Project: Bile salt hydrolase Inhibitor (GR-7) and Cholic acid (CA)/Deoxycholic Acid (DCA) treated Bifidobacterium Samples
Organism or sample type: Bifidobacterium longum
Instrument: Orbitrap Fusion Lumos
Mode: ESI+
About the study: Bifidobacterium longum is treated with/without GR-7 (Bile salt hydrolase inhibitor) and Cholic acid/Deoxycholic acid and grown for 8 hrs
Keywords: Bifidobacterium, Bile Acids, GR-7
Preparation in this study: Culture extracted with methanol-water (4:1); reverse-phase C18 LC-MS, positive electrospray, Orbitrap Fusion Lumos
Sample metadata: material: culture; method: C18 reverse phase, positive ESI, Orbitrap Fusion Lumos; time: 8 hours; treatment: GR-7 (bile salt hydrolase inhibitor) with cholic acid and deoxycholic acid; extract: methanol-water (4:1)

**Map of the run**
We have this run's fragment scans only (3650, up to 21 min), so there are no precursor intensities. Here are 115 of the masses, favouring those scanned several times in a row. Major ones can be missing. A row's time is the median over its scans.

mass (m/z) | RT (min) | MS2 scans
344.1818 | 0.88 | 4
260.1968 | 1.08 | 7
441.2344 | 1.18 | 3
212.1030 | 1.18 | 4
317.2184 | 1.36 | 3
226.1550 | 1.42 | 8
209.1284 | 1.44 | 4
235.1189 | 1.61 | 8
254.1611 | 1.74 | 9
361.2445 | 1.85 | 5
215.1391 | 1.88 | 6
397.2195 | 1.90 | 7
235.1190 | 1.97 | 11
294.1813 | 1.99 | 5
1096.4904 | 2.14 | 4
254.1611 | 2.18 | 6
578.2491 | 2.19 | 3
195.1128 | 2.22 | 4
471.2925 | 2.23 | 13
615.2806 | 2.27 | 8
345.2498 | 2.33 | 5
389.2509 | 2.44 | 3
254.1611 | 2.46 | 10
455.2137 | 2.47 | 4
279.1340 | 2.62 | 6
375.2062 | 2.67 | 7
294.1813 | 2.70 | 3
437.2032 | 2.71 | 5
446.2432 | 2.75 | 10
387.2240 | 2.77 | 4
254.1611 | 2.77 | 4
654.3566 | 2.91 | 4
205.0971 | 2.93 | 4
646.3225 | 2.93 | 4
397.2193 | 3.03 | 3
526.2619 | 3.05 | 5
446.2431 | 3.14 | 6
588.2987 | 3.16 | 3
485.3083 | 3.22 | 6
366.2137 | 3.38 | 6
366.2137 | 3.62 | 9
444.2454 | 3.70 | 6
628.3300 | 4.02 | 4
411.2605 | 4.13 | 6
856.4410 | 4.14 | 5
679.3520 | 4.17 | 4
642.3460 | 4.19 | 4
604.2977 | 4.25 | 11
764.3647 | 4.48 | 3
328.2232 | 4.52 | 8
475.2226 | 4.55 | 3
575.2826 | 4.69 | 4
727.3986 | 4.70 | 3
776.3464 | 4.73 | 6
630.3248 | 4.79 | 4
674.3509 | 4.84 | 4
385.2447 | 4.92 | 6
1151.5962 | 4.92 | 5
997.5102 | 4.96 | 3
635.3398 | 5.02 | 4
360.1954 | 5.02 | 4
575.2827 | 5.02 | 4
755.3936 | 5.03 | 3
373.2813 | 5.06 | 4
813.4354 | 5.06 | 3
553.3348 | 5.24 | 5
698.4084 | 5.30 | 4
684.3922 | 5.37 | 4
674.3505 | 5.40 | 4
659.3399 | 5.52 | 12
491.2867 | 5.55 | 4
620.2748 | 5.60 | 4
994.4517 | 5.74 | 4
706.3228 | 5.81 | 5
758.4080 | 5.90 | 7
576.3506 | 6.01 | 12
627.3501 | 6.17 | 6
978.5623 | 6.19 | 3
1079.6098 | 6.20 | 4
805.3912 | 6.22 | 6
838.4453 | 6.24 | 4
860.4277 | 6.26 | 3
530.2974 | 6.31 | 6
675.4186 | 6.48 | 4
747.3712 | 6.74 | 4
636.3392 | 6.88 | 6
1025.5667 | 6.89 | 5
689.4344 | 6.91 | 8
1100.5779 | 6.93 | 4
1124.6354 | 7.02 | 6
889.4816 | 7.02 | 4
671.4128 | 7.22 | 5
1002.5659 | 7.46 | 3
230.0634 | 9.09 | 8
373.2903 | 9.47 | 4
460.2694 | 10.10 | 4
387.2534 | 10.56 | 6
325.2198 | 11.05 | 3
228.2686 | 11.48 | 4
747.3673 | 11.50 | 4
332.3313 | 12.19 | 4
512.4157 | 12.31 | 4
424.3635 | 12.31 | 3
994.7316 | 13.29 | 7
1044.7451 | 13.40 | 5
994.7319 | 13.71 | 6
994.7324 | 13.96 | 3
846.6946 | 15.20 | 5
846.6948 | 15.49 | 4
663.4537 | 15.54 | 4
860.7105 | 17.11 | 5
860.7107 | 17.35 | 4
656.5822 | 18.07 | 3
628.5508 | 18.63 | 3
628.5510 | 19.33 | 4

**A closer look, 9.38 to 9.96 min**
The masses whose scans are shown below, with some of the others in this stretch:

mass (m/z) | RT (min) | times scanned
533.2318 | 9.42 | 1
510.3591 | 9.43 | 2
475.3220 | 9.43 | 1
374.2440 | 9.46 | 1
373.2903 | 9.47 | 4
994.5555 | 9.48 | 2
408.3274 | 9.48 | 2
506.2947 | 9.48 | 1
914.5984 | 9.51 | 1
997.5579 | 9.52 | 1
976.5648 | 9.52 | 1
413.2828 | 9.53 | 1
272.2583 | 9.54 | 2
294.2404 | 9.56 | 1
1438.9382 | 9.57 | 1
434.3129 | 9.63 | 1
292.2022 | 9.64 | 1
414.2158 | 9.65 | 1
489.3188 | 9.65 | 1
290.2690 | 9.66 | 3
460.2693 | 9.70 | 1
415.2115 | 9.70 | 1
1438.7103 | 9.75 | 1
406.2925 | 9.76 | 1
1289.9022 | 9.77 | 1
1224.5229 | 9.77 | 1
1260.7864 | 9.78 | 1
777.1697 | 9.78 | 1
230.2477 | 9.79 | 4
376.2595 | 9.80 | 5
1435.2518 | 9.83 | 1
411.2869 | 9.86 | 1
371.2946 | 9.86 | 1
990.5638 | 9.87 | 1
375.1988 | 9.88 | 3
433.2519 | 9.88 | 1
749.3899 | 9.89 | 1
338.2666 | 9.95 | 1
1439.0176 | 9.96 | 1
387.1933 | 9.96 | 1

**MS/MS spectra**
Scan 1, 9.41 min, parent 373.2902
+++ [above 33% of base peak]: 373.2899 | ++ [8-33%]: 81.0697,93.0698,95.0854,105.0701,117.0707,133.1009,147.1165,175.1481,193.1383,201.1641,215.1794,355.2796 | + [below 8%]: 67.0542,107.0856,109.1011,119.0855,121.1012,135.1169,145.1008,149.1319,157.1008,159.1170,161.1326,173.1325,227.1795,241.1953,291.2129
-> Losses from the precursor: H2O to 355.2796. Small ions: 173.1325 C13H17+, 161.1326 C12H17+, 159.1170 C12H15+, 157.1008 C12H13+, 149.1319 C11H17+, 147.1165 C11H15+, 145.1008 C11H13+, 135.1169 C10H15+, 133.1009 C10H13+, 121.1012 C9H13+, 119.0855 C9H11+, 109.1011 C8H13+, 107.0856 C8H11+, 105.0701 C8H9+, 95.0854 C7H11+, 93.0698 C7H9+, 81.0697 C6H9+, 67.0542 C5H7+. No formula scored well. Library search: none.

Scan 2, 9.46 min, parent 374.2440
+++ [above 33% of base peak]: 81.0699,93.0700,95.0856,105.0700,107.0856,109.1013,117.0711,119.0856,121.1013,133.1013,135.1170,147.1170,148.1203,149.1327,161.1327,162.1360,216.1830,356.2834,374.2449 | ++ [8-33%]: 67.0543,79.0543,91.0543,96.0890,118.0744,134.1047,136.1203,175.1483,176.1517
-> Ion formula probably C21H32N3O3+. Another ion of the same compound would help confirm this. Confidence 0.52.
Assigned peaks:
374.2449 C21H32N3O3+ (precursor)
175.1483 C13H19+ (loss of C8H13N3O3)
161.1327 C12H17+
149.1327 C11H17+
147.1170 C11H15+
135.1170 C10H15+
133.1013 C10H13+
121.1013 C9H13+
119.0856 C9H11+
109.1013 C8H13+
107.0856 C8H11+
105.0700 C8H9+
95.0856 C7H11+
93.0700 C7H9+
91.0543 C7H7+
81.0699 C6H9+
79.0543 C6H7+
67.0543 C5H7+

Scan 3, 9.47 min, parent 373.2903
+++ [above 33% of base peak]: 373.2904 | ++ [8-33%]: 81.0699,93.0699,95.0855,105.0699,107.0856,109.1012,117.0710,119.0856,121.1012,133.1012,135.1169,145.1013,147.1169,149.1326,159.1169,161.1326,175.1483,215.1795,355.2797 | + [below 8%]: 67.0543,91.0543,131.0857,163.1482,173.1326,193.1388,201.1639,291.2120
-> Losses from the precursor: H2O to 355.2797. Small ions: 173.1326 C13H17+, 163.1482 C12H19+, 161.1326 C12H17+, 159.1169 C12H15+, 149.1326 C11H17+, 147.1169 C11H15+, 145.1013 C11H13+, 135.1169 C10H15+, 133.1012 C10H13+, 131.0857 C10H11+, 121.1012 C9H13+, 119.0856 C9H11+, 109.1012 C8H13+, 107.0856 C8H11+, 105.0699 C8H9+, 95.0855 C7H11+, 93.0699 C7H9+, 91.0543 C7H7+, 81.0699 C6H9+, 67.0543 C5H7+. Possible markers: 91.0543 (benzyl or tropylium). No formula scored well. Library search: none.

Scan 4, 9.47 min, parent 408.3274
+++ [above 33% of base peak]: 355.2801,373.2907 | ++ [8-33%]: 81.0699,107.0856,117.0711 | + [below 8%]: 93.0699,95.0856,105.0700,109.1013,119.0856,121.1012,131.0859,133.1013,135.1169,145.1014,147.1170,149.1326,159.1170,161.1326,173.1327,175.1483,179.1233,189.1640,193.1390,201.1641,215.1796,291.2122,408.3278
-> Losses from the precursor: H2O + NH3 to 373.2907. Small ions: 161.1326 C12H17+, 149.1326 C11H17+, 147.1170 C11H15+, 135.1169 C10H15+, 133.1013 C10H13+, 121.1012 C9H13+, 119.0856 C9H11+, 107.0856 C8H11+, 105.0700 C8H9+, 95.0856 C7H11+, 93.0699 C7H9+, 81.0699 C6H9+. No formula scored well. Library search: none.

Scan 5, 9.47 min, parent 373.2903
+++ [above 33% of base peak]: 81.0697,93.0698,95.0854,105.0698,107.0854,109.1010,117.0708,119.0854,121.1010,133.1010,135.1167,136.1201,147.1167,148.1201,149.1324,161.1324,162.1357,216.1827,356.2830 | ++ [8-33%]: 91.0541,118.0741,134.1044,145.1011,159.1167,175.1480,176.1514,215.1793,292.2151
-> Small ions: 161.1324 C12H17+, 159.1167 C12H15+, 149.1324 C11H17+, 147.1167 C11H15+, 145.1011 C11H13+, 135.1167 C10H15+, 133.1010 C10H13+, 121.1010 C9H13+, 119.0854 C9H11+, 109.1010 C8H13+, 107.0854 C8H11+, 105.0698 C8H9+, 95.0854 C7H11+, 93.0698 C7H9+, 91.0541 C7H7+, 81.0697 C6H9+. Possible markers: 91.0541 (benzyl or tropylium). No formula scored well. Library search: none.

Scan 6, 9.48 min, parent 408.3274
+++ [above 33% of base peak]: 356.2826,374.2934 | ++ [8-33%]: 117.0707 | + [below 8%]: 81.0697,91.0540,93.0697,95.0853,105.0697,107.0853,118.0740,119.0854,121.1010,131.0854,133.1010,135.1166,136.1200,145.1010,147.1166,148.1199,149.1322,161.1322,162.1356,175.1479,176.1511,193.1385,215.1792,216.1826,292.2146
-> Small ions: 107.0853 C8H11+, 81.0697 C6H9+. No formula scored well. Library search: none.

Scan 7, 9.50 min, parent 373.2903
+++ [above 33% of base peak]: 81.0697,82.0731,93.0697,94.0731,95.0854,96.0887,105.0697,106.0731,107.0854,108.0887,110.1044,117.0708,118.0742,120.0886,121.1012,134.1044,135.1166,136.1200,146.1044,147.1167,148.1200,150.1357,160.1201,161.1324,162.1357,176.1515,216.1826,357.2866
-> Small ions: 161.1324 C12H17+, 147.1167 C11H15+, 135.1166 C10H15+, 121.1012 C9H13+, 107.0854 C8H11+, 105.0697 C8H9+, 95.0854 C7H11+, 93.0697 C7H9+, 81.0697 C6H9+. No formula scored well. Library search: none.

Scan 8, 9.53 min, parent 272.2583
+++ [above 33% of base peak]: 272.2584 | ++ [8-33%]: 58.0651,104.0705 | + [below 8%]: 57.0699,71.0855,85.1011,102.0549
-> [M+H]+ of C16H33NO2; probably 2-(Dodecyldimethylammonio)acetate, CCCCCCCCCCCC[N+](C)(C)CC(=O)[O-] or a near isomer. Confidence 0.82.
Assigned peaks:
272.2584 C16H34NO2+ (precursor)
104.0705 C4H10NO2+ (loss of C12H24)
85.1011 C6H13+ (loss of C10H21NO2)
71.0855 C5H11+
58.0651 C3H8N+
57.0699 C4H9+

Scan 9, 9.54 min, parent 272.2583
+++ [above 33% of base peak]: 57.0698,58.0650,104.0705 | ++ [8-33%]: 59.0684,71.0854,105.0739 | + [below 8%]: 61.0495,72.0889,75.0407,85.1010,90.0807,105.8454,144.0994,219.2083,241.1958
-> [M+H]+ of C16H33NO2; probably 2-(Dodecyldimethylammonio)acetate, CCCCCCCCCCCC[N+](C)(C)CC(=O)[O-] or a near isomer. Confidence 0.81.
Assigned peaks:
104.0705 C4H10NO2+ (loss of C12H24)
85.1010 C6H13+ (loss of C10H21NO2)
71.0854 C5H11+
58.0650 C3H8N+
57.0698 C4H9+

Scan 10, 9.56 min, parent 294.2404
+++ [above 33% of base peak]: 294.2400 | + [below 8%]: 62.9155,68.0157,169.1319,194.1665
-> Elutes with scan 8, and the two masses fit one molecule, C16H33NO2, as [M+H]+ there and [M+Na]+ here. So this ion is probably C16H33NNaO2+.

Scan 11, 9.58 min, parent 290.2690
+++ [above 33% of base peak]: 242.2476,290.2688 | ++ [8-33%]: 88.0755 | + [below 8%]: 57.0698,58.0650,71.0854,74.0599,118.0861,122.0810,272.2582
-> C16H36NO3+; most likely C16H35NO3 as [M+H]+. No structure assigned. Confidence 0.89.
Structure candidates for C16H35NO3 [M+H]+, most likely first:
N,N-bis(2-hydroxyethyl)dodecan-1-amine oxide, CCCCCCCCCCCC[N+]([O-])(CCO)CCO, p=0.49
something else, p=0.51
Assigned peaks:
290.2688 C16H36NO3+ (precursor)
272.2582 C16H34NO2+ (loss of H2O)
242.2476 C15H32NO+ (loss of CH4O2)
122.0810 C4H12NO3+ (loss of C12H24)
118.0861 C5H12NO2+ (loss of C11H24O)
88.0755 C4H10NO+
74.0599 C3H8NO+
58.0650 C3H8N+
57.0698 C4H9+

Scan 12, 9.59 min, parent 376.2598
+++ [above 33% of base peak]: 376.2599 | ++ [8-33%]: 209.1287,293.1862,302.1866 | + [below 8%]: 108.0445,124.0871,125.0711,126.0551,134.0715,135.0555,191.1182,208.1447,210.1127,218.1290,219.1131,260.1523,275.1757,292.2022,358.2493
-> Ion formula C21H34N3O3+; adduct and structure open. Confidence 0.94. Class: Benzene and substituted derivatives.
Assigned peaks:
376.2599 C21H34N3O3+ (precursor)
358.2493 C21H32N3O2+ (loss of H2O)
302.1866 C17H24N3O2+ (loss of C4H10O)
293.1862 C16H25N2O3+ (loss of C5H9N)
292.2022 C16H26N3O2+ (loss of C5H8O)
275.1757 C16H23N2O2+ (loss of C5H11NO)
219.1131 C12H15N2O2+ (loss of C9H19NO)
218.1290 C12H16N3O+ (loss of C9H18O2)
210.1127 C11H16NO3+ (loss of C10H18N2)
209.1287 C11H17N2O2+ (loss of C10H17NO)
208.1447 C11H18N3O+ (loss of C10H16O2)
191.1182 C11H15N2O+ (loss of C10H19NO2)
126.0551 C6H8NO2+
125.0711 C6H9N2O+

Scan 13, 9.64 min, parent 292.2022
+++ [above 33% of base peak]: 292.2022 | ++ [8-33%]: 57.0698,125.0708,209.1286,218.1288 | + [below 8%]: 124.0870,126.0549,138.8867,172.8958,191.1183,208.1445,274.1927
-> Ion formula C16H26N3O2+; adduct and structure open. Possibly formed in the source. Confidence 0.99.
Assigned peaks:
292.2022 C16H26N3O2+ (precursor)
218.1288 C12H16N3O+ (loss of C4H10O)
209.1286 C11H17N2O2+ (loss of C5H9N)
208.1445 C11H18N3O+ (loss of C5H8O)
191.1183 C11H15N2O+ (loss of C5H11NO)
126.0549 C6H8NO2+ (loss of C10H18N2)
125.0708 C6H9N2O+ (loss of C10H17NO)
124.0870 C6H10N3+ (loss of C10H16O2)
57.0698 C4H9+

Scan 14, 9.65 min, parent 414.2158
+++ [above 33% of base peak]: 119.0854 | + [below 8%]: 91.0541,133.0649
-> Ion formula probably C21H33KN3O3+. Another ion of the same compound would help confirm this. Confidence 0.57.
Assigned peaks:
119.0854 C9H11+

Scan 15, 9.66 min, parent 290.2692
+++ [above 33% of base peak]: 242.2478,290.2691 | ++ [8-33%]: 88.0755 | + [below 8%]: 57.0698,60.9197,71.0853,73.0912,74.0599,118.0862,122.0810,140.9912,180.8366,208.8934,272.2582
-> C16H36NO3+; most likely C16H35NO3 as [M+H]+. No structure assigned. Confidence 0.87. Class: Organonitrogen compounds.
Structure candidates for C16H35NO3 [M+H]+, most likely first:
N,N-bis(2-hydroxyethyl)dodecan-1-amine oxide, CCCCCCCCCCCC[N+]([O-])(CCO)CCO, p=0.49
something else, p=0.51
Assigned peaks:
290.2691 C16H36NO3+ (precursor)
272.2582 C16H34NO2+ (loss of H2O)
242.2478 C15H32NO+ (loss of CH4O2)
122.0810 C4H12NO3+ (loss of C12H24)
118.0862 C5H12NO2+ (loss of C11H24O)
88.0755 C4H10NO+
74.0599 C3H8NO+
71.0853 C5H11+
57.0698 C4H9+

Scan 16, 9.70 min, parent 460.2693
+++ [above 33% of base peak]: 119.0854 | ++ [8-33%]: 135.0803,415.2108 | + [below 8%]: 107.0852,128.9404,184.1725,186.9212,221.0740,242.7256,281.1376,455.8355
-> Losses from the precursor: C2H7N to 415.2108. Candidate ion formulas, none certain: C26H38NO6+ 0.84. Under C26H38NO6+: fragments: 415.2108 C24H31O6+, 281.1376 C15H21O5+, 135.0803 C9H11O+, 119.0854 C9H11+, 107.0852 C8H11+. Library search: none.

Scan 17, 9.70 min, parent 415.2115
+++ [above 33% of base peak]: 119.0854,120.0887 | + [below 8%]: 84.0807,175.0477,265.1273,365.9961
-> Ion formula probably C24H31O6+. Confidence 0.66.
Structure candidates for C24H32O7 [M+H-H2O]+, most likely first:
Schizandrin, COc1cc2c(c(OC)c1OC)-c1c(cc(OC)c(OC)c1OC)CC(C)(O)C(C)C2, p=0.21
something else, p=0.79
Assigned peaks:
119.0854 C9H11+

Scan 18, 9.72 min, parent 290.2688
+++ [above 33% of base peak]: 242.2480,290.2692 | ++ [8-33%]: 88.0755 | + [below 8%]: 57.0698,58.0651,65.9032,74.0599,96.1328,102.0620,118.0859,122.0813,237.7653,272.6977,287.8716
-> Ion formula probably C16H36NO3+. Confidence 0.50.
Structure candidates for C16H36NO3 [M]+, most likely first:
dodecyl-hydroxy-bis(2-hydroxyethyl)azanium, CCCCCCCCCCCC[N+](O)(CCO)CCO, p=0.43
something else, p=0.57
Assigned peaks:
290.2692 C16H36NO3+ (precursor)
242.2480 C15H32NO+ (loss of CH4O2)
122.0813 C4H12NO3+ (loss of C12H24)
118.0859 C5H12NO2+ (loss of C11H24O)
88.0755 C4H10NO+
74.0599 C3H8NO+
58.0651 C3H8N+
57.0698 C4H9+

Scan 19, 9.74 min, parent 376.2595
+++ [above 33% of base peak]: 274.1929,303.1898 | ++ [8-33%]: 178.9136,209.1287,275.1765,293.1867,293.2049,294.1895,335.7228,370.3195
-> Ion formula C21H34N3O3+; adduct and structure open. A better scan would help confirm this. Some main peaks are unassigned, so the spectrum may be mixed.

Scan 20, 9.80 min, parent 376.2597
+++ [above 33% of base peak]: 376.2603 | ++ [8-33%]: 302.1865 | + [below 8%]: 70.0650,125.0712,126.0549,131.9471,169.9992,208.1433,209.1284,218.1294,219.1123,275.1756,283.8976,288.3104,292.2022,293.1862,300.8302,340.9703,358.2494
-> [M+H]+ of C21H33N3O3; best candidate, uncertain: CC(C)(C)C(=O)Nc1cc(NC(=O)C(C)(C)C)cc(NC(=O)C(C)(C)C)c1. Confidence 0.68.
Structure candidates for C21H33N3O3 [M+H]+, most likely first:
CC(C)(C)C(=O)Nc1cc(NC(=O)C(C)(C)C)cc(NC(=O)C(C)(C)C)c1, p=0.68
something else, p=0.32
Assigned peaks:
376.2603 C21H34N3O3+ (precursor)
358.2494 C21H32N3O2+ (loss of H2O)
302.1865 C17H24N3O2+ (loss of C4H10O)
293.1862 C16H25N2O3+ (loss of C5H9N)
292.2022 C16H26N3O2+ (loss of C5H8O)
275.1756 C16H23N2O2+ (loss of C5H11NO)
219.1123 C12H15N2O2+ (loss of C9H19NO)
218.1294 C12H16N3O+ (loss of C9H18O2)
209.1284 C11H17N2O2+ (loss of C10H17NO)
208.1433 C11H18N3O+ (loss of C10H16O2)
126.0549 C6H8NO2+
125.0712 C6H9N2O+
70.0650 C4H8N+

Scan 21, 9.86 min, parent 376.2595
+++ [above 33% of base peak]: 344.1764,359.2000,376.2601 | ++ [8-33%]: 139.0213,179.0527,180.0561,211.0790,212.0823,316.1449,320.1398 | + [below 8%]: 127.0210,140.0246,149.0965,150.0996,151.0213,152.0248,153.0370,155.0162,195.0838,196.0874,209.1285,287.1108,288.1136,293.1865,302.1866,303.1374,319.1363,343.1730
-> Ion formula probably C21H34N3O3+.

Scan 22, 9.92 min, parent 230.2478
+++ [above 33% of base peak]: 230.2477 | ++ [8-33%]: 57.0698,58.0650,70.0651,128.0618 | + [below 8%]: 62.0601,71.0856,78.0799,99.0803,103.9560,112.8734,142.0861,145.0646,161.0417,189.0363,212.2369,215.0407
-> C14H32NO+; most likely C14H31NO as [M+H]+. No structure assigned. Confidence 0.87.
Assigned peaks:
230.2477 C14H32NO+ (precursor)
212.2369 C14H30N+ (loss of H2O)
99.0803 C6H11O+
71.0856 C5H11+ (loss of C9H21NO)
70.0651 C4H8N+
62.0601 C2H8NO+ (loss of C12H24)
58.0650 C3H8N+ (loss of C11H24O)
57.0698 C4H9+ (loss of C10H23NO)

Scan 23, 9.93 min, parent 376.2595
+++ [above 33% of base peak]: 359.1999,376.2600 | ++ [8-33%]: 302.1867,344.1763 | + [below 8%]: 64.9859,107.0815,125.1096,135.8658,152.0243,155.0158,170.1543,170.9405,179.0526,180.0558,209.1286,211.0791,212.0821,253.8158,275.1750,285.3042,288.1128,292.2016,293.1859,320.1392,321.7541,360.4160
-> Ion formula probably C21H34N3O3+.

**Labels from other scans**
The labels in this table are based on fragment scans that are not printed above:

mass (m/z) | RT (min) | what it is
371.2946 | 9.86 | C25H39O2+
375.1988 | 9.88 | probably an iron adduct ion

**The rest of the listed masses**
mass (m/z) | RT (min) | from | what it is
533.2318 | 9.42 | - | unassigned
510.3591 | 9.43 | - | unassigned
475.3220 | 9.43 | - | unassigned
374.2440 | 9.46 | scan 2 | tentatively C21H32N3O3+
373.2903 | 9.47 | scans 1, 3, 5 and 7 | unassigned
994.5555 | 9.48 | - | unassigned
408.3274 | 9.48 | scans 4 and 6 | unassigned
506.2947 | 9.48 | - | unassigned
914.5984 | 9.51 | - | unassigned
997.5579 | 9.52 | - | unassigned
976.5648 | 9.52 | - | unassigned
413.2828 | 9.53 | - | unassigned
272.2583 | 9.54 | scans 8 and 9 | likely 2-(Dodecyldimethylammonio)acetate or an isomer, C16H33NO2 [M+H]+, usually a lab contaminant
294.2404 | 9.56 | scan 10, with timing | probably [M+Na]+ of the molecule that gives 272.2583 (likely 2-(Dodecyldimethylammonio)acetate or an isomer), usually a lab contaminant
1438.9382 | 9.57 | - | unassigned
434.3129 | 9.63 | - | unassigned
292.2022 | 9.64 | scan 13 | C16H26N3O2+
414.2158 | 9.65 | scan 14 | tentatively C21H33KN3O3+
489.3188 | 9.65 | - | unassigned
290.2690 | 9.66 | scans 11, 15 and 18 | probably C16H35NO3 [M+H]+
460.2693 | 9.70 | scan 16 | unassigned
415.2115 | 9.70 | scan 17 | tentatively C24H31O6+
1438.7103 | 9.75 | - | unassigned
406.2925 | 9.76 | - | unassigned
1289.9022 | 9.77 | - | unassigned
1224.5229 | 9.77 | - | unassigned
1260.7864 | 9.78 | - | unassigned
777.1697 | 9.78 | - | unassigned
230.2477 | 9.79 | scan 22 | probably C14H31NO [M+H]+
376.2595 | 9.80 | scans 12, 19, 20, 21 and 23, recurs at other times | tentatively CC(C)(C)C(=O)Nc1cc(NC(=O)C(C)(C)C)cc(NC(=O)C(C)(C)C)c1, C21H33N3O3 [M+H]+, usually a lab contaminant (perhaps background, or a peak's tail)
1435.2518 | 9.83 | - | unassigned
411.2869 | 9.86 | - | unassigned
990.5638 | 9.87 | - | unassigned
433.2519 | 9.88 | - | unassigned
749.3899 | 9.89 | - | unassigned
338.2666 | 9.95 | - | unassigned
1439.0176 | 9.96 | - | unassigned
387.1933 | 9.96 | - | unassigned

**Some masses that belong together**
- At 9.54 min, 2 masses probably come from one molecule, likely 2-(Dodecyldimethylammonio)acetate or an isomer (C16H33NO2), usually a lab contaminant: 272.2583 [M+H]+ and 294.2404 [M+Na]+.